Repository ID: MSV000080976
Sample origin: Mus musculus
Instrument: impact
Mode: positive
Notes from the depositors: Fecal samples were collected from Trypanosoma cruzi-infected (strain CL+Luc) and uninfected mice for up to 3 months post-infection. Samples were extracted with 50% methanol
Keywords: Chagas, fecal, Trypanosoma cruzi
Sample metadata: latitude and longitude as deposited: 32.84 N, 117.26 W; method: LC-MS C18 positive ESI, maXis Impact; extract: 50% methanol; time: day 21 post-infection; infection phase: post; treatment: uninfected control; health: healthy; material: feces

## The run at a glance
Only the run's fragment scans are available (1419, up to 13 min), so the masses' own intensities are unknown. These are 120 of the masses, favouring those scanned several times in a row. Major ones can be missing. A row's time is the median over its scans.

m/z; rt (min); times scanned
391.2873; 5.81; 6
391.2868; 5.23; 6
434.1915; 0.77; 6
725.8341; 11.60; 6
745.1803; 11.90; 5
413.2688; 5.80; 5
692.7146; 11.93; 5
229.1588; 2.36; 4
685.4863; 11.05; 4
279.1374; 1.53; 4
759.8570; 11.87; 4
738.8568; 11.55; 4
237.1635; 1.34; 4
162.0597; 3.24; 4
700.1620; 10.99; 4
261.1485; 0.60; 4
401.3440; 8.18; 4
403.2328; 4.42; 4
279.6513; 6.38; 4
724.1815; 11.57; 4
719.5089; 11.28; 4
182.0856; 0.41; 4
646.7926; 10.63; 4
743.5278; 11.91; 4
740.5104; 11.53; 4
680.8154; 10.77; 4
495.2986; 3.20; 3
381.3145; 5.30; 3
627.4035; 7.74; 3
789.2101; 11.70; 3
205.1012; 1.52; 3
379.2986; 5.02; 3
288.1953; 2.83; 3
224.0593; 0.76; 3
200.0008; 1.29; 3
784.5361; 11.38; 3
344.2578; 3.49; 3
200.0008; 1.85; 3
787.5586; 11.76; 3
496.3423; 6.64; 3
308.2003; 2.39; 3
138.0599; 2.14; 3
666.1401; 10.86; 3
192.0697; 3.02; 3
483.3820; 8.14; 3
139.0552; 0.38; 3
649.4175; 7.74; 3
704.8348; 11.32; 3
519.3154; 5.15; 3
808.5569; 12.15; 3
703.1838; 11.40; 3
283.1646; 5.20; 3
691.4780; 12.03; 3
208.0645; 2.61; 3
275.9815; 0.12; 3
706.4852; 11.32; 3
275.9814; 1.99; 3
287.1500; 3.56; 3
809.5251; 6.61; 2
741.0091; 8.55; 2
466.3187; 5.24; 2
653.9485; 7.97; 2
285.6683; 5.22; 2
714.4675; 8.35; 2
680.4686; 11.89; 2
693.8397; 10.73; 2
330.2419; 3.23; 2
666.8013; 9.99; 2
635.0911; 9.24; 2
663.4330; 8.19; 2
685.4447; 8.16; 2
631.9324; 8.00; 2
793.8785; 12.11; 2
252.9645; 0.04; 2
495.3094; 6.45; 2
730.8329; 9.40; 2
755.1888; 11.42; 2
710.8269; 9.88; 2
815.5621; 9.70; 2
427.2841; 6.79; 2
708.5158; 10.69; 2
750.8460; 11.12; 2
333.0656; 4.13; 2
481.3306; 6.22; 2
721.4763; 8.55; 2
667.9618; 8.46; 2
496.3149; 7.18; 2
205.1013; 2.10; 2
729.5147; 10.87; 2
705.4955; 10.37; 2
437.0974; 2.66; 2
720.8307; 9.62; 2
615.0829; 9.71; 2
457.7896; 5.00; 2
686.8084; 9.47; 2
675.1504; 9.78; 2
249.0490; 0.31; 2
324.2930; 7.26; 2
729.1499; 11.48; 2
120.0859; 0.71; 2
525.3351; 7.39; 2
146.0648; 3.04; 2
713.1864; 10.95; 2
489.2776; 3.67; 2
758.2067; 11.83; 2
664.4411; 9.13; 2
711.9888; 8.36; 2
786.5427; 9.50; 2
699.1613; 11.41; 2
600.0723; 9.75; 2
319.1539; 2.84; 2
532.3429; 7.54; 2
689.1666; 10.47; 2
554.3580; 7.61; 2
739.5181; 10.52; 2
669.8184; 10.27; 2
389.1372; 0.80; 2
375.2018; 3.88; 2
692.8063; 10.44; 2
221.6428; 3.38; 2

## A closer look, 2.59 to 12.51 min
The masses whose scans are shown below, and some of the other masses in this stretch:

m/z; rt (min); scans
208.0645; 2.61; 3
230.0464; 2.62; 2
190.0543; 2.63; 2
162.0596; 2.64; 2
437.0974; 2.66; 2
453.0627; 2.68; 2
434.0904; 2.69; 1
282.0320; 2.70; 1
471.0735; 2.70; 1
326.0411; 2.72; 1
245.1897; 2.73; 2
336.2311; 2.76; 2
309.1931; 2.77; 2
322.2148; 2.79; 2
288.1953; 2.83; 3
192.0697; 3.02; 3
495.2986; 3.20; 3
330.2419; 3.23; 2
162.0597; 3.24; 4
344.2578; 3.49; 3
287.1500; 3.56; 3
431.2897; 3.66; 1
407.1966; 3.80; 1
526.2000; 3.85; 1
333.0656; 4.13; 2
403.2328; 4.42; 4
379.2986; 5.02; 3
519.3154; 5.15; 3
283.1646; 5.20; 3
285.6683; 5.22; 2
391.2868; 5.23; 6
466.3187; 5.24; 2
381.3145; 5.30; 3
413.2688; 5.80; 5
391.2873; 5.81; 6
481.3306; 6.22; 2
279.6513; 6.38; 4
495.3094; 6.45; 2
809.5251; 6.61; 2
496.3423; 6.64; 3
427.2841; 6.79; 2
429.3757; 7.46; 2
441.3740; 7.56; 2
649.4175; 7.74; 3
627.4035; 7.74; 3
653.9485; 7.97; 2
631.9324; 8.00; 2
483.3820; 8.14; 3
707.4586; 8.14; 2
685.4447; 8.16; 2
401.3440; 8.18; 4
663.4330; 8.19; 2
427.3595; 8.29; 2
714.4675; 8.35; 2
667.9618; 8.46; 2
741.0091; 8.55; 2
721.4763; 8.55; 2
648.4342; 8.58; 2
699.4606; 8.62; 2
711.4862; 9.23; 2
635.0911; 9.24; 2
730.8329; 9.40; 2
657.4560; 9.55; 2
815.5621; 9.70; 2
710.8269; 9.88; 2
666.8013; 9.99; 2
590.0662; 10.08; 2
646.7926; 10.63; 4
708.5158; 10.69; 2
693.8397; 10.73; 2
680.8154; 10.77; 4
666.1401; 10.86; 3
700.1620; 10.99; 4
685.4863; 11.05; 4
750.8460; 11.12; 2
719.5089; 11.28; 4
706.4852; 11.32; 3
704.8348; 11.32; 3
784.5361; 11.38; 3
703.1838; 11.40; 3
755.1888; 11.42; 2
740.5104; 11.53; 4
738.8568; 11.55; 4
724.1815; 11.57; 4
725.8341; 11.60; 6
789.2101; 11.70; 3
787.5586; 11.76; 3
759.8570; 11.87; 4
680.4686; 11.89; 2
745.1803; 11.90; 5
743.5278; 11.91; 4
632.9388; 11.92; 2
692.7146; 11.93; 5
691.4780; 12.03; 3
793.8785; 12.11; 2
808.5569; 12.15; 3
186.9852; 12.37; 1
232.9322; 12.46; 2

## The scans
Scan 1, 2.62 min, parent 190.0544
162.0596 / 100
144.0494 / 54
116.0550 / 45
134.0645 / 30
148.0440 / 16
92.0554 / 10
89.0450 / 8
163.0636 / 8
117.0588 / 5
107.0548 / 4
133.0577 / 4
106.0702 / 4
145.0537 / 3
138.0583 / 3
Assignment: Likely metal adduct ion.

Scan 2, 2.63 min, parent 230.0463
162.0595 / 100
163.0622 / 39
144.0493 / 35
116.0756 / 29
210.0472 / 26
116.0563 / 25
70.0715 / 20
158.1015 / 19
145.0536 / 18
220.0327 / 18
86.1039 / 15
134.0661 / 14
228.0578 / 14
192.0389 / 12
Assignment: Best ion formula, uncertain: C7H13NNaO4S+. Another ion of the same compound would help confirm this. Much of the strong signal is not assigned to this ion.

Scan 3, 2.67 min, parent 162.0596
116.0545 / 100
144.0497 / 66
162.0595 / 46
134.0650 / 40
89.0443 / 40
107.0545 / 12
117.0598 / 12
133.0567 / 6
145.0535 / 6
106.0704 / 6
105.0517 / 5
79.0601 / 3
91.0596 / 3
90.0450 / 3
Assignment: Best ion formula, uncertain: C6H12NO2S+. A better scan would help confirm this.

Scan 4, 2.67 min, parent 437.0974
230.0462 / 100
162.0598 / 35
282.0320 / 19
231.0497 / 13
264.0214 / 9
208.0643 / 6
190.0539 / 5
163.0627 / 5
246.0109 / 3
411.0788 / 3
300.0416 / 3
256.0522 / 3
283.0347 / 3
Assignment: Best ion formula, uncertain: C20H18N2NaO8+.

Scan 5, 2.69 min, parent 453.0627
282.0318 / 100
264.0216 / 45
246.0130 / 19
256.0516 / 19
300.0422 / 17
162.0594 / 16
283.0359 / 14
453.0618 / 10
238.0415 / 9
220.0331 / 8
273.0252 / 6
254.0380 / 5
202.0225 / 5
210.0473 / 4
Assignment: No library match. Tentative formulas, best first: C18H17N2O10S+, score 0.19.

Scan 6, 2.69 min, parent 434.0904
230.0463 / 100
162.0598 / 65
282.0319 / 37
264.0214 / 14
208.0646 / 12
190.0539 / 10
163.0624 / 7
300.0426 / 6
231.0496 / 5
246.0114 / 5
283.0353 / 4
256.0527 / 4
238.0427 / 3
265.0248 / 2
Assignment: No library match. Tentative formulas, best first: C15H20N3O10S+, score 0.15.

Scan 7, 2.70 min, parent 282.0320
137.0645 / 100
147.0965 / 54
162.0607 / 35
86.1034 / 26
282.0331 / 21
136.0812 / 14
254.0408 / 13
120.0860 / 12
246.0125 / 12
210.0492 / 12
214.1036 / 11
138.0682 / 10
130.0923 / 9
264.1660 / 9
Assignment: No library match. No formula scored well. Losses from the precursor: 2 H2O to 246.0125.

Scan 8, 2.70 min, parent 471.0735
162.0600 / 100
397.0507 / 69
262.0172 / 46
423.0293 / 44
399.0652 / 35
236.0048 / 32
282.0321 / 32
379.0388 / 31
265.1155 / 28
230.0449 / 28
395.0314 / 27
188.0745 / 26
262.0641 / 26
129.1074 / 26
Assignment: Likely metal adduct ion.

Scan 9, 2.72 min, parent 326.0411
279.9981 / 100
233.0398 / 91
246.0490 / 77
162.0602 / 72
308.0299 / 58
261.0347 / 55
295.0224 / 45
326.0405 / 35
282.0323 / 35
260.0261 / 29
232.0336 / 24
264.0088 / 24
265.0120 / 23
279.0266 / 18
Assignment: Assigned ions: 308.0299 C11H10N5O2S2+, 279.9981 C9H6N5O2S2+, 260.0261 C10H6N5O2S+. Likely Urothion, CSc1c(C(O)CO)sc2nc3nc(N)[nH]c(=O)c3nc12 (C11H11N5O3S2, [M+H]+).
Possible structures for C11H11N5O3S2 [M+H]+ (probability): Urothion, CSc1c(C(O)CO)sc2nc3nc(N)[nH]c(=O)c3nc12, p=0.79; other, p=0.21

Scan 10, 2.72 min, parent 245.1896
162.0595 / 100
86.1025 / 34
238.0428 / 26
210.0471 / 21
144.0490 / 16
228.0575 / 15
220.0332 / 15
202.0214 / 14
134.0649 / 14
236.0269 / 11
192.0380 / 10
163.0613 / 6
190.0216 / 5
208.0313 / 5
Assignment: Best ion formula, uncertain: C12H25N2O3+. A better scan would help confirm this. Much of the strong signal is not assigned to this ion.

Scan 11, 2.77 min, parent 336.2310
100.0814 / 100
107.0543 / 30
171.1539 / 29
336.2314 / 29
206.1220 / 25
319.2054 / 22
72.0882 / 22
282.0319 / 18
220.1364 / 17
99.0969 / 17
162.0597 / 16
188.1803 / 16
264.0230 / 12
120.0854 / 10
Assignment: The ion is C18H30N3O3+. A better scan would help confirm this. Much of the strong signal is not assigned to this ion.

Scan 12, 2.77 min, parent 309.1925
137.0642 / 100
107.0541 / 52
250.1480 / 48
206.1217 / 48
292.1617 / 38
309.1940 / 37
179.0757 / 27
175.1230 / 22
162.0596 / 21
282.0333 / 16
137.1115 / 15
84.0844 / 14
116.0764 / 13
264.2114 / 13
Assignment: The ion is C15H25N4O3+. A better scan would help confirm this. Much of the strong signal is not assigned to this ion.

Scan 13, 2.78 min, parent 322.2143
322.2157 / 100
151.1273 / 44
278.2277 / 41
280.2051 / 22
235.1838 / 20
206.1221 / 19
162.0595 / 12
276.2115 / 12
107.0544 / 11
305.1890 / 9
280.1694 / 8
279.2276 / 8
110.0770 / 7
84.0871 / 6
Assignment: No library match. No formula scored well. Losses from the precursor: NH3 to 305.1890, C2H2O to 280.2051.

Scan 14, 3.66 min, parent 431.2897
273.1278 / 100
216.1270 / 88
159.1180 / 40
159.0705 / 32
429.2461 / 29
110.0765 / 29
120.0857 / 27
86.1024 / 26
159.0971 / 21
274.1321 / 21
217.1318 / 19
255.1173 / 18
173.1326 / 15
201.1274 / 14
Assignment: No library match. No formula scored well. Fragments with one fitting formula: 159.1180 C12H15+.

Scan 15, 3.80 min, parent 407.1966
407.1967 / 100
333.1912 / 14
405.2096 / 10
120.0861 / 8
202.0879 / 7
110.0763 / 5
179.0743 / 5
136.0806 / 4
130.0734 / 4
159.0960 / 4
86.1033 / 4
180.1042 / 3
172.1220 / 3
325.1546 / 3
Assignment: Best ion formula, uncertain: C22H28N2NaO4+. Another ion of the same compound would help confirm this.

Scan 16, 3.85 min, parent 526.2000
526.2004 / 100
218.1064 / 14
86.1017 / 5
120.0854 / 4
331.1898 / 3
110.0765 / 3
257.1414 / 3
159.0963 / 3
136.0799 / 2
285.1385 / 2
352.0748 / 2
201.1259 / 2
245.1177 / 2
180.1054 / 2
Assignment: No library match. No formula scored well.

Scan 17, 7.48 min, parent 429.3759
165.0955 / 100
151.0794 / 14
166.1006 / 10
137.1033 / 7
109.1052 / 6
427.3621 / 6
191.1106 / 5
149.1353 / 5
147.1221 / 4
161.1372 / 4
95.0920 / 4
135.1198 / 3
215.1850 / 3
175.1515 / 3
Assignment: The ion is C29H49O2+. A better scan would help confirm this. Much of the strong signal is not assigned to this ion.

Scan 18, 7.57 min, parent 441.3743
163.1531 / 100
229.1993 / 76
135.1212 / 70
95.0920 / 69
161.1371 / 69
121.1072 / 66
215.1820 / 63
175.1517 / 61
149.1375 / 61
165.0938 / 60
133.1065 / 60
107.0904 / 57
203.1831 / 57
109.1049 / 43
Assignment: The ion is C30H49O2+. A better scan would help confirm this. Much of the strong signal is not assigned to this ion.

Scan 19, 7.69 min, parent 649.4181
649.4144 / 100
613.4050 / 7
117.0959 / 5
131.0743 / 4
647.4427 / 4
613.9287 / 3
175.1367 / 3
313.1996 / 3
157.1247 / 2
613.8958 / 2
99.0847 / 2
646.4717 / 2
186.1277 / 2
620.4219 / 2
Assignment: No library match. No formula scored well. Fragments with one fitting formula: 157.1247 C9H17O2+.

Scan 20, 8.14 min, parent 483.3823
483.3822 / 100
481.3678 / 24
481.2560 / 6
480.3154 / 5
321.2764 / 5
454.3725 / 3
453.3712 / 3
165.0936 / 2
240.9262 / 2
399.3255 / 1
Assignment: Best ion formula, uncertain: C30H52NaO3+. A better scan would help confirm this.

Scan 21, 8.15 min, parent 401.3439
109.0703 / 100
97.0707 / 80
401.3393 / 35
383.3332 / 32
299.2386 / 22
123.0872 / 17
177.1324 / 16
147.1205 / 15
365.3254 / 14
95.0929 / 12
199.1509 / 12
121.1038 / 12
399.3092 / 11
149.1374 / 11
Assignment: Assigned ions: 383.3332 C27H43O+, 299.2386 C21H31O+. C27H45O2+; most likely C27H44O2 as [M+H]+. No structure assigned. Much of the strong signal is not assigned to this ion.

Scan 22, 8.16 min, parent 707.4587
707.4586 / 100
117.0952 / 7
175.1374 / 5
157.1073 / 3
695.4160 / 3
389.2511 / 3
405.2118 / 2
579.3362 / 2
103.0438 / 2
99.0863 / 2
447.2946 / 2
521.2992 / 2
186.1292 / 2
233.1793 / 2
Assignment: Best ion formula, uncertain: C34H68NaO13+. A better scan would help confirm this.

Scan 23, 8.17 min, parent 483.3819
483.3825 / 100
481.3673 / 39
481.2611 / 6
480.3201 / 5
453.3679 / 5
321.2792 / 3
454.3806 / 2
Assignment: Best ion formula, uncertain: C30H52NaO3+. A better scan would help confirm this.

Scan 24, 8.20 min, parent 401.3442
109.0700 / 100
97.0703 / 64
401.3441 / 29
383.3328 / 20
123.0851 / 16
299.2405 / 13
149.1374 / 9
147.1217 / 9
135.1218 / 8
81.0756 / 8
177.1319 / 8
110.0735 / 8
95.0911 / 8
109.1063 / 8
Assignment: C27H45O2+; most likely C27H44O2 as [M+H]+. No structure assigned. Much of the strong signal is not assigned to this ion.

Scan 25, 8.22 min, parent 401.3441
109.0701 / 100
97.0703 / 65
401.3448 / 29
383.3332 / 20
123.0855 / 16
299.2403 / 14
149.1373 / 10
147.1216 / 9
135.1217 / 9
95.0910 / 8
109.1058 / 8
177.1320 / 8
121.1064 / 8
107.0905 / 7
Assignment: Fragment formulas: 383.3332 C27H43O+, 299.2403 C21H31O+. C27H45O2+; most likely C27H44O2 as [M+H]+. No structure assigned. Much of the strong signal is not assigned to this ion.

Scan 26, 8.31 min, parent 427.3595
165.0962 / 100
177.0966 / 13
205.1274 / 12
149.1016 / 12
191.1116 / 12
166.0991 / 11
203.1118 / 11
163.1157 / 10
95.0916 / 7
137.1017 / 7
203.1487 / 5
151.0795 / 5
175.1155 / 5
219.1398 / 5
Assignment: The ion is C29H47O2+. A better scan would help confirm this. Much of the strong signal is not assigned to this ion.

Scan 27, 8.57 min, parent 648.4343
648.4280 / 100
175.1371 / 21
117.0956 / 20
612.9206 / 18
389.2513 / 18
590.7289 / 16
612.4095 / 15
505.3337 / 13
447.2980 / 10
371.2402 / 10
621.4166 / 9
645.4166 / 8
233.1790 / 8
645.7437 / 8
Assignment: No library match. No formula scored well. Losses from the precursor: 2 H2O to 612.4095.

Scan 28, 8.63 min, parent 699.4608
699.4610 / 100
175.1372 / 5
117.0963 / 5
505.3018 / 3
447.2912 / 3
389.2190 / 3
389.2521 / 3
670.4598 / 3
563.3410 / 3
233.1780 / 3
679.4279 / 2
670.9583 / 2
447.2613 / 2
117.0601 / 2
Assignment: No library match. No formula scored well.

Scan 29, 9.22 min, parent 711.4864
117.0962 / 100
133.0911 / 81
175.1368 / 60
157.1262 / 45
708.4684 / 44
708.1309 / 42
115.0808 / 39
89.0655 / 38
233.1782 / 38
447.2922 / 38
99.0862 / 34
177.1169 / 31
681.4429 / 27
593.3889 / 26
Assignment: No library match. No formula scored well.

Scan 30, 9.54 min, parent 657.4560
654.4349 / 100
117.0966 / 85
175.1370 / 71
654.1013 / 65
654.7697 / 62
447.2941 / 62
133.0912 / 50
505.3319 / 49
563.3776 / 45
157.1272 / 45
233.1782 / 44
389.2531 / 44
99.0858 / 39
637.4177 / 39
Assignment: Best ion formula, uncertain: C34H66NaO10+. This spectrum alone may not be enough to confirm it. Much of the strong signal is not assigned to this ion.

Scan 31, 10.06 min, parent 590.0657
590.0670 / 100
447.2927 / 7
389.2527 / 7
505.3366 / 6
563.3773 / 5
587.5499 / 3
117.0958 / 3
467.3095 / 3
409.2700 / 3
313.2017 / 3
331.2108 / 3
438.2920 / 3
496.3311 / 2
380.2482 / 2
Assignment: Likely inorganic or metal-containing ion. A better scan would help confirm this.

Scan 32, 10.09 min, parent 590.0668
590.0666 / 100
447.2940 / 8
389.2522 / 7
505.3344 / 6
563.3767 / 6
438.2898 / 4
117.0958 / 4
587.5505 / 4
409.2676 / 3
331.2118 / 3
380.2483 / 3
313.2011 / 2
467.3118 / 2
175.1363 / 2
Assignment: Likely inorganic or metal-containing ion. A better scan would help confirm this.

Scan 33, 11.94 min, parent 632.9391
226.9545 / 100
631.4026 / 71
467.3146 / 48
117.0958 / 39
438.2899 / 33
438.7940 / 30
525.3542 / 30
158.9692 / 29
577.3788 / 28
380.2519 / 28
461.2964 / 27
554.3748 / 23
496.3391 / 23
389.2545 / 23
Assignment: Likely inorganic or metal-containing ion. A better scan would help confirm this.

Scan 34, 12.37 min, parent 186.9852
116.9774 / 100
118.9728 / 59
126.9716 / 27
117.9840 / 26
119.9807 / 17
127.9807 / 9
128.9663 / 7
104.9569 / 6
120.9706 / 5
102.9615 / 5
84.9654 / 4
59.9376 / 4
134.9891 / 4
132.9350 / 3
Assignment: Likely inorganic or metal-containing ion.

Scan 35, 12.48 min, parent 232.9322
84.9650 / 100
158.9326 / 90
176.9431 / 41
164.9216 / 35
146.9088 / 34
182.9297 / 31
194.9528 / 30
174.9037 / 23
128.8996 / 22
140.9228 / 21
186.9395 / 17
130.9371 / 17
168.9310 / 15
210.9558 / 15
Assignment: Likely inorganic or metal-containing ion.

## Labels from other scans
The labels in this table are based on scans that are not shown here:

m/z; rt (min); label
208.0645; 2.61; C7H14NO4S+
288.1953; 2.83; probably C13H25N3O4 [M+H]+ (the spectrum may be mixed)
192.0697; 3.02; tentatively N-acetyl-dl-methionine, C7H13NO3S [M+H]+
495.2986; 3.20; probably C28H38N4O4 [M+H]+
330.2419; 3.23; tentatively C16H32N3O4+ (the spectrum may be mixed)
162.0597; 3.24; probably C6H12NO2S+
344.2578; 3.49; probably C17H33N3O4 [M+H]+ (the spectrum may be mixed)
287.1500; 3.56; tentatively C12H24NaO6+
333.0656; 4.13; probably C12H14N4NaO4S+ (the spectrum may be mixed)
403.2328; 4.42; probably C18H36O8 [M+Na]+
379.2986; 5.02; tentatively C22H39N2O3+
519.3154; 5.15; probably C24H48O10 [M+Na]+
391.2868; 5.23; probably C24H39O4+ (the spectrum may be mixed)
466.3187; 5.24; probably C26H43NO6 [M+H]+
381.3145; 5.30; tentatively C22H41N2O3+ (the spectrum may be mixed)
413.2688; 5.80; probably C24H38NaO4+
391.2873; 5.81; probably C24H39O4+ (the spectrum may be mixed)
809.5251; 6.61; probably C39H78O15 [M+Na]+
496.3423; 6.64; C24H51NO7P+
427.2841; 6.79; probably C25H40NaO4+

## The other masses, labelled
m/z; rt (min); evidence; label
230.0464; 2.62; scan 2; tentatively C7H13NNaO4S+ (the spectrum may be mixed)
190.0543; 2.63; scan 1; probably a metal adduct ion
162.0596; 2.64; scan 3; tentatively C6H12NO2S+
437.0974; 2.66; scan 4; tentatively C20H18N2NaO8+
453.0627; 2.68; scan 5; not assigned
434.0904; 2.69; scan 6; not assigned
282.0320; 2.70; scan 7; not assigned
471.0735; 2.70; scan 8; probably a metal adduct ion
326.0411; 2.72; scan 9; likely Urothion, C11H11N5O3S2 [M+H]+
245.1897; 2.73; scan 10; tentatively C12H25N2O3+ (the spectrum may be mixed)
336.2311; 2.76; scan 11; probably C18H30N3O3+ (the spectrum may be mixed)
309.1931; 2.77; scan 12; probably C15H25N4O3+ (the spectrum may be mixed)
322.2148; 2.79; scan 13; not assigned
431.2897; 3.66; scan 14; not assigned
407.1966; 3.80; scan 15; tentatively C22H28N2NaO4+
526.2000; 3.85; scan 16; not assigned
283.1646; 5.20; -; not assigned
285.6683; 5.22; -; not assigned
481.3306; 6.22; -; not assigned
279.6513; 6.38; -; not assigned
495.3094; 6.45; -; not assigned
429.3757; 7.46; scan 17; probably C29H49O2+ (the spectrum may be mixed)
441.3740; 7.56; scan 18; probably C30H49O2+ (the spectrum may be mixed)
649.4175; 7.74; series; probably an ethoxylated polymer, in a series with steps of C2H4O
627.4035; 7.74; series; probably an ethoxylated polymer, in a series with steps of C2H4O
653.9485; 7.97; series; probably an ethoxylated polymer, in a series with steps of C2H4O
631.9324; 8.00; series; probably an ethoxylated polymer, in a series with steps of C2H4O
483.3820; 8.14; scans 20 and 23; tentatively C30H52NaO3+
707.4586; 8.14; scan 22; tentatively C34H68NaO13+, in a PEG-type series, so probably a contaminant
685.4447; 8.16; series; probably an ethoxylated polymer, in a series with steps of C2H4O
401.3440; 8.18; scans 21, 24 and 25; probably C27H44O2 [M+H]+ (the spectrum may be mixed)
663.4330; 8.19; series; probably an ethoxylated polymer, in a series with steps of C2H4O
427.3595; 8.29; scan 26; probably C29H47O2+ (the spectrum may be mixed)
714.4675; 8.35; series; probably an ethoxylated polymer, in a series with steps of C2H4O
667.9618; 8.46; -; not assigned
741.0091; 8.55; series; probably an ethoxylated polymer, in a series with steps of C2H4O
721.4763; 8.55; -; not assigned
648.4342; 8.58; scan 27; not assigned
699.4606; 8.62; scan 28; not assigned
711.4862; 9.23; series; probably an ethoxylated polymer, in a series with steps of C2H4O
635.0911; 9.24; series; probably an ethoxylated polymer, in a series with steps of C2H4O
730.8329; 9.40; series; probably an ethoxylated polymer, in a series with steps of C2H4O
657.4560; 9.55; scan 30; tentatively C34H66NaO10+ (the spectrum may be mixed), in a PEG-type series, so probably a contaminant
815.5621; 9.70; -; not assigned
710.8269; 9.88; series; probably an ethoxylated polymer, in a series with steps of C2H4O
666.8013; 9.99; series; probably an ethoxylated polymer, in a series with steps of C2H4O
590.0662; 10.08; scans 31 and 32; probably an inorganic or metal-containing ion
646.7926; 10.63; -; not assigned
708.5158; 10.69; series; probably an ethoxylated polymer, in a series with steps of C2H4O
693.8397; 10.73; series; probably an ethoxylated polymer, in a series with steps of C2H4O
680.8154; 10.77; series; probably an ethoxylated polymer, in a series with steps of C2H4O
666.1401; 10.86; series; probably an ethoxylated polymer, in a series with steps of C2H4O
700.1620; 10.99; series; probably an ethoxylated polymer, in a series with steps of C2H4O
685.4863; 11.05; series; probably an ethoxylated polymer, in a series with steps of C2H4O
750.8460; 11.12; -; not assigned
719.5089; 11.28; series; probably an ethoxylated polymer, in a series with steps of C2H4O
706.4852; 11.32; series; probably an ethoxylated polymer, in a series with steps of C2H4O
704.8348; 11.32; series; probably an ethoxylated polymer, in a series with steps of C2H4O
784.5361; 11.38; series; probably an ethoxylated polymer, in a series with steps of C2H4O
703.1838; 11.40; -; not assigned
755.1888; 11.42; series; probably an ethoxylated polymer, in a series with steps of C2H4O
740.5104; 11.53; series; probably an ethoxylated polymer, in a series with steps of C2H4O
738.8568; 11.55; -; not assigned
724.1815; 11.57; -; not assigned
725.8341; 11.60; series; probably an ethoxylated polymer, in a series with steps of C2H4O
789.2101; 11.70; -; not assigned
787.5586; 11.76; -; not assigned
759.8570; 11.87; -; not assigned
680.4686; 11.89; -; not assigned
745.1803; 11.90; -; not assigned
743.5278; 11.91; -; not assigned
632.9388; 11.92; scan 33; probably an inorganic or metal-containing ion
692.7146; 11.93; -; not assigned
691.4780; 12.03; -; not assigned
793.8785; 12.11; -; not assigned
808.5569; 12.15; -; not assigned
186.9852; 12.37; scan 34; probably an inorganic or metal-containing ion
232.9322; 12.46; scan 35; probably an inorganic or metal-containing ion